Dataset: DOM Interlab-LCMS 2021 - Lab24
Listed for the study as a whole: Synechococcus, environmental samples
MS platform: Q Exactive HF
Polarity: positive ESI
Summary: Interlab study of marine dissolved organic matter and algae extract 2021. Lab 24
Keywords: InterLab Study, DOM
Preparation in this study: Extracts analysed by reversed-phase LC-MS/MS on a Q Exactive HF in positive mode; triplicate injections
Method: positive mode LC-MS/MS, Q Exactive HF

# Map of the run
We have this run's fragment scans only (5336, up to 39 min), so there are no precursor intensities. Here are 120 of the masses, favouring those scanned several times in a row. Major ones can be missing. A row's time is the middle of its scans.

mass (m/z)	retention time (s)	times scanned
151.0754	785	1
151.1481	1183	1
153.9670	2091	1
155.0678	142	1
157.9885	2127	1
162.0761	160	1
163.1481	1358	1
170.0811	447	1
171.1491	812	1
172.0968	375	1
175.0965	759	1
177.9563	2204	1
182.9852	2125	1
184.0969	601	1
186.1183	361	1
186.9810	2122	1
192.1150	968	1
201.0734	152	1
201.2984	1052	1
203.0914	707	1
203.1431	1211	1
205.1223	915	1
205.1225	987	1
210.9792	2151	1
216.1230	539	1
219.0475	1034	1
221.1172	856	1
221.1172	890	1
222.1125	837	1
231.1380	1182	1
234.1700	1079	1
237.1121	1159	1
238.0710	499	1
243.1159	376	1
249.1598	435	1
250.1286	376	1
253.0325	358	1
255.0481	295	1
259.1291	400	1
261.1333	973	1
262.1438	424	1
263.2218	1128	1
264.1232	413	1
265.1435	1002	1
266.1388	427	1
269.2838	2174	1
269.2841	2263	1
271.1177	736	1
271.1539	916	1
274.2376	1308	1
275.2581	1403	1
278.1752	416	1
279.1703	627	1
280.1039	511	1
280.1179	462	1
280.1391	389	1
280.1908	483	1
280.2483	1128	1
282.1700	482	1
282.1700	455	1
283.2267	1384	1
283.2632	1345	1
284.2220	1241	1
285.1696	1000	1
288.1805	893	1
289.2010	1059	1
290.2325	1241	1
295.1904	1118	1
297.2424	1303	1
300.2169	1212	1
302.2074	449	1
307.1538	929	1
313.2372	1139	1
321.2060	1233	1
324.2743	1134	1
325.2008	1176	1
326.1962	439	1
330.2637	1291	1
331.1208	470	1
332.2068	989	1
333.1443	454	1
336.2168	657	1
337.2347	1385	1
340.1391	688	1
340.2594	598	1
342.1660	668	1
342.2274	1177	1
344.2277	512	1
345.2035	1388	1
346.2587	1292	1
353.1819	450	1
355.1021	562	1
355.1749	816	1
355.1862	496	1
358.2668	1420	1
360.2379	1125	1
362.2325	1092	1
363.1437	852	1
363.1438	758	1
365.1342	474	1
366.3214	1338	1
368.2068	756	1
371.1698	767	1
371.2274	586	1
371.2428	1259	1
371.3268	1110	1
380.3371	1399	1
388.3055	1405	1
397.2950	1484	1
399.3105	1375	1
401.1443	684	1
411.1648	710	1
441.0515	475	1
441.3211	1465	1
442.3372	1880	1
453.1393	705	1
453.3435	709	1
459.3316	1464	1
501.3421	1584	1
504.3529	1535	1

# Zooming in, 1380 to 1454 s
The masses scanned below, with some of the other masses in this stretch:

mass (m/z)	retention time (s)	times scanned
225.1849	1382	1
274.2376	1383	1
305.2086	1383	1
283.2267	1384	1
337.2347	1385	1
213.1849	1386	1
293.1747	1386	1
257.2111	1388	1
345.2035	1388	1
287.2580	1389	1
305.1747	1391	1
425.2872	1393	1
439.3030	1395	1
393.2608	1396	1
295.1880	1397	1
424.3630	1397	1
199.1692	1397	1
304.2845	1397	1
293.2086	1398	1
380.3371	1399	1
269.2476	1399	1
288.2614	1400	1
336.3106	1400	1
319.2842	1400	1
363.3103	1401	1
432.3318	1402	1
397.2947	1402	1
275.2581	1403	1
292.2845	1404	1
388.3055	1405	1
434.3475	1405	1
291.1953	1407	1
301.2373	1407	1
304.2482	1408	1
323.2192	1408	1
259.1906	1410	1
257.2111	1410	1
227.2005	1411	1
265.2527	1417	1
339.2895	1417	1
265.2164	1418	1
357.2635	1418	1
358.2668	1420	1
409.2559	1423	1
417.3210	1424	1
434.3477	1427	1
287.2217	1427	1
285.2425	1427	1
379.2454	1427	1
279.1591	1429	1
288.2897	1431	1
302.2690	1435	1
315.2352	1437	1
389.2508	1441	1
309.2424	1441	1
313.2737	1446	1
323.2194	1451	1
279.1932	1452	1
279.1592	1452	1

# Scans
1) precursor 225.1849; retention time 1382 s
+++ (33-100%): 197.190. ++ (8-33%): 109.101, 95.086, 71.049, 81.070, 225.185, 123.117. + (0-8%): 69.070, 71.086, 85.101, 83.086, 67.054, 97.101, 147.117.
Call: Composition C14H25O2+; not identified further.
Assigned peaks:
- 225.185 precursor
- 197.190 C13H25O+ loss of CO
- 147.117 C11H15+
- 123.117 C9H15+
- 109.101 C8H13+
- 97.101 C7H13+
- 95.086 C7H11+
- 85.101 C6H13+
- 83.086 C6H11+
- 81.070 C6H9+
- 71.086 C5H11+
- 71.049 C4H7O+
- 69.070 C5H9+
- 67.054 C5H7+

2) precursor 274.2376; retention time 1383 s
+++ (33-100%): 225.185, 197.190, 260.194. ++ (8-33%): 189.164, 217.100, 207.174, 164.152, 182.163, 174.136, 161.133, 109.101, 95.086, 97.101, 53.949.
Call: Likely formula C15H28O3 ([M+NH4]+, ion C15H32NO3+).
Assigned peaks:
- 225.185 C14H25O2+
- 207.174 C14H23O+
- 197.190 C13H25O+ loss of C2H7NO2
- 189.164 C14H21+
- 161.133 C12H17+
- 109.101 C8H13+
- 97.101 C7H13+
- 95.086 C7H11+

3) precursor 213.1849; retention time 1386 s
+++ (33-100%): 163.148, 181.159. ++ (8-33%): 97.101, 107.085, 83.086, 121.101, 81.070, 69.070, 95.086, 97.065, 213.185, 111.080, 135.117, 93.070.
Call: Composition C13H25O2+; not identified further.
Chance of each structure for C13H26O3 [M+H-H2O]+:
- methyl 5-hydroxydodecanoate, CCCCCCCC(O)CCCC(=O)OC, p=0.07
- methyl 10-hydroxydodecanoate, CCC(O)CCCCCCCCC(=O)OC, p=0.05
- methyl 4-hydroxydodecanoate, CCCCCCCCC(O)CCC(=O)OC, p=0.03
- none of these, p=0.85
Assigned peaks:
- 213.185 precursor
- 181.159 C12H21O+ loss of CH4O
- 163.148 C12H19+
- 135.117 C10H15+
- 111.080 C7H11O+
- 107.085 C8H11+
- 97.101 C7H13+
- 97.065 C6H9O+
- 95.086 C7H11+
- 93.070 C7H9+
- 83.086 C6H11+
- 81.070 C6H9+
- 69.070 C5H9+

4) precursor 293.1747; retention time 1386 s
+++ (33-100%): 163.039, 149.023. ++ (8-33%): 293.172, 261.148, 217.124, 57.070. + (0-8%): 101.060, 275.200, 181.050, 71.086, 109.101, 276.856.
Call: Likely formula C17H24O4 ([M+H]+, ion C17H25O4+). Likely class: Benzene and substituted derivatives.
Assigned peaks:
- 293.172 precursor
- 261.148 C16H21O3+ loss of CH4O
- 181.050 C9H9O4+
- 163.039 C9H7O3+
- 149.023 C8H5O3+
- 109.101 C8H13+
- 101.060 C5H9O2+
- 71.086 C5H11+
- 57.070 C4H9+

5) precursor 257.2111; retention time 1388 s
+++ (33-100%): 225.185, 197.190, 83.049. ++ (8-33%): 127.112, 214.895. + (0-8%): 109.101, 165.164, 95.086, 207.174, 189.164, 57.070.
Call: Composition C15H29O3+; not identified further. Likely class: Fatty Acyls.
Assigned peaks:
- 225.185 C14H25O2+ loss of CH4O
- 207.174 C14H23O+
- 197.190 C13H25O+ loss of C2H4O2
- 189.164 C14H21+
- 165.164 C12H21+ loss of C3H8O3
- 127.112 C8H15O+
- 109.101 C8H13+
- 95.086 C7H11+
- 83.049 C5H7O+
- 57.070 C4H9+

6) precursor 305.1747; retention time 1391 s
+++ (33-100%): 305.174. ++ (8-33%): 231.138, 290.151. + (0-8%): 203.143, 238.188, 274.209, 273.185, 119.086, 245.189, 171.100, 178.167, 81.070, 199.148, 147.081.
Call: Composition C18H25O4+; not identified further.
Assigned peaks:
- 305.174 precursor
- 290.151 C17H22O4+•
- 231.138 C15H19O2+ loss of C3H6O2
- 203.143 C14H19O+
- 199.148 C15H19+
- 147.081 C10H11O+
- 119.086 C9H11+
- 81.070 C6H9+

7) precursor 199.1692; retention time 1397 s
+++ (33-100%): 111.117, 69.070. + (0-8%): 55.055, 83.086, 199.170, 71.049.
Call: Composition C12H23O2+; not identified further.
Assigned peaks:
- 199.170 precursor
- 111.117 C8H15+ loss of C4H8O2
- 83.086 C6H11+
- 71.049 C4H7O+
- 69.070 C5H9+
- 55.055 C4H7+

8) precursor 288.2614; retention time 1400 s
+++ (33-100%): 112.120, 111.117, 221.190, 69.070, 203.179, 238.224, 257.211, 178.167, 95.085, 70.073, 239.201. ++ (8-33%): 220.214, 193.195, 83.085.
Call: Tentative composition C17H35O3+. What was isolated is the M+1 isotope of that ion.

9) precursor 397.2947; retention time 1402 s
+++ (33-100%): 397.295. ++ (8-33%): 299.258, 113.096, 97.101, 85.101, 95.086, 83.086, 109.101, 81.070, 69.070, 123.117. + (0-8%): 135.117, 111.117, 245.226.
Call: Composition C23H41O5+; not identified further.
Assigned peaks:
- 397.295 precursor
- 299.258 C18H35O3+ loss of C5H6O2
- 245.226 C18H29+
- 135.117 C10H15+
- 123.117 C9H15+
- 113.096 C7H13O+
- 111.117 C8H15+
- 109.101 C8H13+
- 97.101 C7H13+
- 95.086 C7H11+
- 85.101 C6H13+
- 83.086 C6H11+
- 81.070 C6H9+
- 69.070 C5H9+

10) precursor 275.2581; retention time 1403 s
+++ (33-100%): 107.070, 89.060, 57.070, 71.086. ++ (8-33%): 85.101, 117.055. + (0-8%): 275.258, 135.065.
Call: Composition C16H35O3+; not identified further. Likely class: Organooxygen compounds.
Assigned peaks:
- 275.258 precursor
- 107.070 C4H11O3+
- 85.101 C6H13+
- 71.086 C5H11+
- 57.070 C4H9+

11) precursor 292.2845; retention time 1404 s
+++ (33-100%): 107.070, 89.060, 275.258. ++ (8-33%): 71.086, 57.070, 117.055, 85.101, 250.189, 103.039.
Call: Tentatively 2-(2-dodecoxyethoxy)ethanol, CCCCCCCCCCCCOCCOCCO or a related isomer (C16H34O3, [M+NH4]+). Likely class: Organooxygen compounds.
Assigned peaks:
- 275.258 C16H35O3+ loss of NH3
- 107.070 C4H11O3+
- 85.101 C6H13+
- 71.086 C5H11+
- 57.070 C4H9+

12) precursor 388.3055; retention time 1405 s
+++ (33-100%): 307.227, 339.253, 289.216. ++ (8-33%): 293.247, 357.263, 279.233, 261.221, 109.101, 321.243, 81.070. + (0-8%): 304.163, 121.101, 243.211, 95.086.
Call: Likely formula C21H38O5 ([M+NH4]+, ion C21H42NO5+). Likely class: Fatty Acyls.
Chance of each structure for C21H38O5 [M+NH4]+:
- dimethyl 10-oxononadecanedioate, COC(=O)CCCCCCCCC(=O)CCCCCCCCC(=O)OC, p=0.17
- dimethyl 2-(7-oxooctyl)undecanedioate, COC(=O)CCCCCCCCC(CCCCCCC(C)=O)C(=O)OC, p=0.07
- dimethyl 2,2,14,14-tetramethyl-8-oxopentadecanedioate, COC(=O)C(C)(C)CCCCCC(=O)CCCCCC(C)(C)C(=O)OC, p=0.05
- none of these, p=0.71
Assigned peaks:
- 357.263 C20H37O5+ loss of CH5N
- 339.253 C20H35O4+
- 321.243 C20H33O3+
- 307.227 C19H31O3+
- 293.247 C19H33O2+
- 289.216 C19H29O2+
- 279.233 C18H31O2+
- 261.221 C18H29O+
- 243.211 C18H27+
- 121.101 C9H13+
- 109.101 C8H13+
- 95.086 C7H11+
- 81.070 C6H9+

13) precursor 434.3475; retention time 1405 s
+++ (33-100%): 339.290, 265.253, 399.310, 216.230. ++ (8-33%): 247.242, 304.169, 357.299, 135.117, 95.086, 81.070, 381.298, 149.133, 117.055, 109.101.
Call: Likely formula C23H44O6 ([M+NH4]+, ion C23H48NO6+).
Assigned peaks:
- 399.310 C23H43O5+ loss of H2O + NH3
- 357.299 C21H41O4+ loss of C2H7NO2
- 339.290 C21H39O3+
- 149.133 C11H17+
- 135.117 C10H15+
- 117.055 C5H9O3+
- 109.101 C8H13+
- 95.086 C7H11+
- 81.070 C6H9+

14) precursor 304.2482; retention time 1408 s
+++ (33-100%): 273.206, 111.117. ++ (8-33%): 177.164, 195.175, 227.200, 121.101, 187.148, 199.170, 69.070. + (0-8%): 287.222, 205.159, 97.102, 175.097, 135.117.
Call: Likely formula C16H30O4 ([M+NH4]+, ion C16H34NO4+).
Assigned peaks:
- 287.222 C16H31O4+ loss of NH3
- 273.206 C15H29O4+ loss of CH5N
- 227.200 C14H27O2+ loss of C2H7NO2
- 205.159 C14H21O+
- 199.170 C12H23O2+
- 195.175 C13H23O+
- 187.148 C14H19+
- 177.164 C13H21+
- 175.097 C8H15O4+
- 135.117 C10H15+
- 121.101 C9H13+
- 111.117 C8H15+
- 97.102 C7H13+
- 69.070 C5H9+

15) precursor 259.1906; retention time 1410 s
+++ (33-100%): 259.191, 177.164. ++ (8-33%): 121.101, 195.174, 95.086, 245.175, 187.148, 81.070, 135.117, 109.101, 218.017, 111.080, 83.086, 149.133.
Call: Likely Tetradecanedioic acid, O=C(O)CCCCCCCCCCCCC(=O)O or a close isomer (C14H26O4, [M+H]+). Likely class: Fatty Acyls.
Chance of each structure for C14H26O4 [M+H]+:
- Tetradecanedioic acid, O=C(O)CCCCCCCCCCCCC(=O)O, p=0.34
- none of these, p=0.66
Assigned peaks:
- 259.191 precursor
- 245.175 C13H25O4+ loss of CH2
- 195.174 C13H23O+ loss of CH2O2 + H2O
- 187.148 C14H19+
- 177.164 C13H21+
- 149.133 C11H17+
- 135.117 C10H15+
- 121.101 C9H13+
- 111.080 C7H11O+
- 109.101 C8H13+
- 95.086 C7H11+
- 83.086 C6H11+
- 81.070 C6H9+

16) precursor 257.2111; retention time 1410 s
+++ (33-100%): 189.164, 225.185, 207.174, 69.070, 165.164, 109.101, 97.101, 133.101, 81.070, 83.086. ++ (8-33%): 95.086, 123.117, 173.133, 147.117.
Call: Composition C15H29O3+; not identified further.
Assigned peaks:
- 225.185 C14H25O2+ loss of CH4O
- 207.174 C14H23O+
- 189.164 C14H21+
- 173.133 C13H17+
- 165.164 C12H21+ loss of C3H8O3
- 133.101 C10H13+
- 123.117 C9H15+
- 109.101 C8H13+
- 97.101 C7H13+
- 95.086 C7H11+
- 83.086 C6H11+
- 81.070 C6H9+
- 69.070 C5H9+

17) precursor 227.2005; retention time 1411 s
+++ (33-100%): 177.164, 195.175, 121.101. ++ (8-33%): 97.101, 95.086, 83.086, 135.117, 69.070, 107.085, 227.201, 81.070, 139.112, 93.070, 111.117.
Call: Composition C14H27O2+; not identified further. Likely class: Fatty Acyls.
Assigned peaks:
- 227.201 precursor
- 195.175 C13H23O+ loss of CH4O
- 177.164 C13H21+
- 139.112 C9H15O+ loss of C5H12O
- 121.101 C9H13+
- 111.117 C8H15+
- 107.085 C8H11+
- 97.101 C7H13+
- 95.086 C7H11+
- 93.070 C7H9+
- 83.086 C6H11+
- 81.070 C6H9+
- 69.070 C5H9+

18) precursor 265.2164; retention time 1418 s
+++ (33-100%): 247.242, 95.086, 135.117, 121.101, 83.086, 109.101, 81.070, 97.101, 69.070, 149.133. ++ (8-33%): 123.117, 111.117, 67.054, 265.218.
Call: Composition C17H29O2+; not identified further.
Assigned peaks:
- 265.218 precursor
- 149.133 C11H17+
- 135.117 C10H15+
- 123.117 C9H15+
- 121.101 C9H13+
- 111.117 C8H15+
- 109.101 C8H13+
- 97.101 C7H13+
- 95.086 C7H11+
- 83.086 C6H11+
- 81.070 C6H9+
- 69.070 C5H9+
- 67.054 C5H7+

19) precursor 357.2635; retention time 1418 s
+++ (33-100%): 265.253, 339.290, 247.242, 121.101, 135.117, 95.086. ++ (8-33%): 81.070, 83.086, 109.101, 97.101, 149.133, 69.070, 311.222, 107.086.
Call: Likely formula C20H36O5 ([M+H]+, ion C20H37O5+).
Assigned peaks:
- 311.222 C18H31O4+ loss of C2H6O
- 265.253 C18H33O+ loss of C2H4O4
- 247.242 C18H31+
- 149.133 C11H17+
- 135.117 C10H15+
- 121.101 C9H13+
- 109.101 C8H13+
- 107.086 C8H11+
- 97.101 C7H13+
- 95.086 C7H11+
- 83.086 C6H11+
- 81.070 C6H9+
- 69.070 C5H9+

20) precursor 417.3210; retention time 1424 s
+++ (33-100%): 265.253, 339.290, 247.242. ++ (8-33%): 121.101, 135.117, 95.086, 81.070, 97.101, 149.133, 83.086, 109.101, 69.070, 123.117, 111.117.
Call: Likely formula C23H44O6 ([M+H]+, ion C23H45O6+).
Assigned peaks:
- 339.290 C21H39O3+ loss of C2H6O3
- 265.253 C18H33O+
- 149.133 C11H17+
- 135.117 C10H15+
- 123.117 C9H15+
- 121.101 C9H13+
- 111.117 C8H15+
- 109.101 C8H13+
- 97.101 C7H13+
- 95.086 C7H11+
- 83.086 C6H11+
- 81.070 C6H9+
- 69.070 C5H9+

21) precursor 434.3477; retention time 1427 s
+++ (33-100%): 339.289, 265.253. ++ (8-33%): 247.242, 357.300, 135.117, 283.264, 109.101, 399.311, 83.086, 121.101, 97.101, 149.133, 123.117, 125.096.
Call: Elutes with scan 20, and the two masses fit one molecule, C23H44O6, as [M+H]+ there and [M+NH4]+ here. That would make the ion C23H48NO6+.
Assigned peaks:
- 399.311 C23H43O5+ loss of H2O + NH3
- 357.300 C21H41O4+ loss of C2H7NO2
- 339.289 C21H39O3+
- 283.264 C18H35O2+
- 149.133 C11H17+
- 135.117 C10H15+
- 125.096 C8H13O+
- 123.117 C9H15+
- 121.101 C9H13+
- 109.101 C8H13+
- 97.101 C7H13+
- 83.086 C6H11+

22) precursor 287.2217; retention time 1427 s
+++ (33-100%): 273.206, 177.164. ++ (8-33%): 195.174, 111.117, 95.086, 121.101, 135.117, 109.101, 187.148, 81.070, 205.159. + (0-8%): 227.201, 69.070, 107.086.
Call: Likely formula C16H30O4 ([M+H]+, ion C16H31O4+). Likely class: Fatty Acyls.
Assigned peaks:
- 273.206 C15H29O4+ loss of CH2
- 227.201 C14H27O2+ loss of C2H4O2
- 205.159 C14H21O+
- 195.174 C13H23O+ loss of C3H8O3
- 187.148 C14H19+
- 177.164 C13H21+
- 135.117 C10H15+
- 121.101 C9H13+
- 111.117 C8H15+
- 109.101 C8H13+
- 107.086 C8H11+
- 95.086 C7H11+
- 81.070 C6H9+
- 69.070 C5H9+

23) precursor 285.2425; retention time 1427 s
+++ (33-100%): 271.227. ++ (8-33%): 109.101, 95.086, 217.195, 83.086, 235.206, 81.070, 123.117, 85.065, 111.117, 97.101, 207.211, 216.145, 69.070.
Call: Likely formula C17H32O3 ([M+H]+, ion C17H33O3+).
Chance of each structure for C17H32O3 [M+H]+:
- methyl 12-oxohexadecanoate, CCCCC(=O)CCCCCCCCCCC(=O)OC, p=0.10
- methyl 11-oxohexadecanoate, CCCCCC(=O)CCCCCCCCCC(=O)OC, p=0.03
- none of these, p=0.87
Assigned peaks:
- 271.227 C16H31O3+ loss of CH2
- 235.206 C16H27O+
- 217.195 C16H25+
- 207.211 C15H27+ loss of C2H6O3
- 123.117 C9H15+
- 111.117 C8H15+
- 109.101 C8H13+
- 97.101 C7H13+
- 95.086 C7H11+
- 85.065 C5H9O+
- 83.086 C6H11+
- 81.070 C6H9+
- 69.070 C5H9+

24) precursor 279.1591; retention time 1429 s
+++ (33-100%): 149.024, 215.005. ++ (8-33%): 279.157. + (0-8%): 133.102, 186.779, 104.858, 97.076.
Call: Likely formula C16H22O4 ([M+H]+, ion C16H23O4+). Likely class: Benzene and substituted derivatives.
Chance of each structure for C16H22O4 [M+H]+:
- Dibutyl phthalate, CCCCOC(=O)c1ccccc1C(=O)OCCCC, p=0.28
- Octyl hydrogen phthalate, CCCCCCCCOC(=O)c1ccccc1C(=O)O, p=0.04
- Diisobutyl phthalate, CC(C)COC(=O)c1ccccc1C(=O)OCC(C)C, p=0.04
- none of these, p=0.64
Assigned peaks:
- 279.157 precursor
- 149.024 C8H5O3+
- 133.102 C10H13+

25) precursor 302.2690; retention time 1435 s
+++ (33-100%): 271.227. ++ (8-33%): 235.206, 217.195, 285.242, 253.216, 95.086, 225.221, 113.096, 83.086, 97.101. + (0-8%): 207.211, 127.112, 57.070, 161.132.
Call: Composition C17H36NO3+; not identified further.
Assigned peaks:
- 285.242 C17H33O3+ loss of NH3
- 271.227 C16H31O3+ loss of CH5N
- 253.216 C16H29O2+
- 235.206 C16H27O+
- 225.221 C15H29O+ loss of C2H7NO2
- 217.195 C16H25+
- 207.211 C15H27+
- 161.132 C12H17+
- 127.112 C8H15O+
- 113.096 C7H13O+
- 97.101 C7H13+
- 95.086 C7H11+
- 83.086 C6H11+
- 57.070 C4H9+

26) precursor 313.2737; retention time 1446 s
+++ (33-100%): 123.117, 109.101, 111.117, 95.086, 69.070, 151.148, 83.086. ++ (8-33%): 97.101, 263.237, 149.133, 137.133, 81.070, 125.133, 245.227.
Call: Likely formula C19H36O3 ([M+H]+, ion C19H37O3+).
Assigned peaks:
- 263.237 C18H31O+
- 245.227 C18H29+
- 151.148 C11H19+
- 149.133 C11H17+
- 137.133 C10H17+
- 125.133 C9H17+
- 123.117 C9H15+
- 111.117 C8H15+
- 109.101 C8H13+
- 97.101 C7H13+
- 95.086 C7H11+
- 83.086 C6H11+
- 81.070 C6H9+
- 69.070 C5H9+

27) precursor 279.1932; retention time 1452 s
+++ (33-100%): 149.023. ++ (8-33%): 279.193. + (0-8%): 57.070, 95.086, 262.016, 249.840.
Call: Small ions: 95.086 C7H11+, 57.070 C4H9+. No confident formula. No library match.

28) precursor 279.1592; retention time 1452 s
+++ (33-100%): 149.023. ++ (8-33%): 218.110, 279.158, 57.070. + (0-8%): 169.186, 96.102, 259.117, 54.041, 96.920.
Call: Likely formula C16H22O4 ([M+H]+, ion C16H23O4+). Likely class: Benzene and substituted derivatives.
Assigned peaks:
- 279.158 precursor
- 149.023 C8H5O3+
- 57.070 C4H9+

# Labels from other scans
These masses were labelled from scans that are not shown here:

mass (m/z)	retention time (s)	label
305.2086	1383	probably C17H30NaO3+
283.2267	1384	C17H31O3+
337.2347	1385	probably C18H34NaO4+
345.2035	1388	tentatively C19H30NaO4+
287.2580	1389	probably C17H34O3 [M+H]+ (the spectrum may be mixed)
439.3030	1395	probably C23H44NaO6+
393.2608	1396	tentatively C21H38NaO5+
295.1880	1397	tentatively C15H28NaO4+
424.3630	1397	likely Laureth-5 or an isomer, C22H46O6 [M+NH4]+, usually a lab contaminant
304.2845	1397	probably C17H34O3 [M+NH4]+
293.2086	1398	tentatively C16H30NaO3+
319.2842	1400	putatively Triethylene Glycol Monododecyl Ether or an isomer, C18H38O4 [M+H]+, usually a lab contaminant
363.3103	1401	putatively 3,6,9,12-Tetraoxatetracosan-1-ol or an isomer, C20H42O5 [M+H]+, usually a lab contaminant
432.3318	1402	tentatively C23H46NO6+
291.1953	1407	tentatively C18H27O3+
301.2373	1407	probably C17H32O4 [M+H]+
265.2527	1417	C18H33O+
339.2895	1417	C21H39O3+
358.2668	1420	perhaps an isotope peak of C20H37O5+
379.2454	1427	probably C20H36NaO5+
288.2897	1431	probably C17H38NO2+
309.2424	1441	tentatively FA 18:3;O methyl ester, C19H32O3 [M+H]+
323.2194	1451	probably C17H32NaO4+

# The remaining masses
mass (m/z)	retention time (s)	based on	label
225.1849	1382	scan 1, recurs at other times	C14H25O2+ (perhaps background, or a peak's tail)
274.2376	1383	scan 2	probably C15H28O3 [M+NH4]+
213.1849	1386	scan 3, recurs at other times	C13H25O2+ (perhaps background, or a peak's tail)
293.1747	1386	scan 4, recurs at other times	probably C17H24O4 [M+H]+ (perhaps background, or a peak's tail)
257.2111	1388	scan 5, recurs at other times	C15H29O3+ (perhaps background, or a peak's tail)
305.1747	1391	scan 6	C18H25O4+
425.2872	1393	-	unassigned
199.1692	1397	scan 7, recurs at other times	C12H23O2+ (perhaps background, or a peak's tail)
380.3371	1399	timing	probably [M+NH4]+ of the molecule that gives 363.3103 (putatively 3,6,9,12-Tetraoxatetracosan-1-ol or an isomer), usually a lab contaminant
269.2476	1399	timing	probably [M+H-H2O]+ of the molecule that gives 304.2845 (C17H34O3)
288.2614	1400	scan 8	perhaps an isotope peak of C17H35O3+
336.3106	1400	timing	probably [M+NH4]+ of the molecule that gives 319.2842 (putatively Triethylene Glycol Monododecyl Ether or an isomer), usually a lab contaminant
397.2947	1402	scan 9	C23H41O5+
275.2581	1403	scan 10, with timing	probably [M+H]+ of the molecule that gives 292.2845 (tentatively 2-(2-dodecoxyethoxy)ethanol or an isomer), usually a lab contaminant
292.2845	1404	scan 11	tentatively 2-(2-dodecoxyethoxy)ethanol or an isomer, C16H34O3 [M+NH4]+, usually a lab contaminant
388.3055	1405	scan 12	probably C21H38O5 [M+NH4]+
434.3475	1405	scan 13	probably C23H44O6 [M+NH4]+
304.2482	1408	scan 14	probably C16H30O4 [M+NH4]+
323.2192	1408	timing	probably [M+Na]+ of the molecule that gives 301.2373 (C17H32O4)
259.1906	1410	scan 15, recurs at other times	likely Tetradecanedioic acid or an isomer, C14H26O4 [M+H]+ (perhaps background, or a peak's tail)
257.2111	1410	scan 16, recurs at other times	C15H29O3+ (perhaps background, or a peak's tail)
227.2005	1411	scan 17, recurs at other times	C14H27O2+ (perhaps background, or a peak's tail)
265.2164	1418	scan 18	C17H29O2+
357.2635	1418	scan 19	probably C20H36O5 [M+H]+
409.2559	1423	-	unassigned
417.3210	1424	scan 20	probably C23H44O6 [M+H]+
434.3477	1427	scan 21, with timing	probably [M+NH4]+ of the molecule that gives 417.3210 (C23H44O6)
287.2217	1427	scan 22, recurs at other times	probably C16H30O4 [M+H]+ (perhaps background, or a peak's tail)
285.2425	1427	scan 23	probably C17H32O3 [M+H]+
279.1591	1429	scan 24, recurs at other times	probably C16H22O4 [M+H]+ (perhaps background, or a peak's tail)
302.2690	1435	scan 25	C17H36NO3+
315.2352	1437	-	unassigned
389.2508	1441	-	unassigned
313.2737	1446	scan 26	probably C19H36O3 [M+H]+
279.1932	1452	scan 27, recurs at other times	unassigned (perhaps background, or a peak's tail)
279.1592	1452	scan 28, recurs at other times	probably C16H22O4 [M+H]+ (perhaps background, or a peak's tail)

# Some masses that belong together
- At 1397 s, 2 masses probably come from one molecule, C17H34O3: 304.2845 [M+NH4]+ and 269.2476 [M+H-H2O]+.
- At 1400 s, 2 masses probably come from one molecule, putatively Triethylene Glycol Monododecyl Ether or an isomer (C18H38O4), usually a lab contaminant: 319.2842 [M+H]+ and 336.3106 [M+NH4]+.
- At 1401 s, 2 masses probably come from one molecule, putatively 3,6,9,12-Tetraoxatetracosan-1-ol or an isomer (C20H42O5), usually a lab contaminant: 363.3103 [M+H]+ and 380.3371 [M+NH4]+.
- At 1404 s, 2 masses probably come from one molecule, tentatively 2-(2-dodecoxyethoxy)ethanol or an isomer (C16H34O3), usually a lab contaminant: 292.2845 [M+NH4]+ and 275.2581 [M+H]+.
- At 1407 s, 2 masses probably come from one molecule, C17H32O4: 301.2373 [M+H]+ and 323.2192 [M+Na]+.
- At 1424 s, 2 masses probably come from one molecule, C23H44O6: 417.3210 [M+H]+ and 434.3477 [M+NH4]+.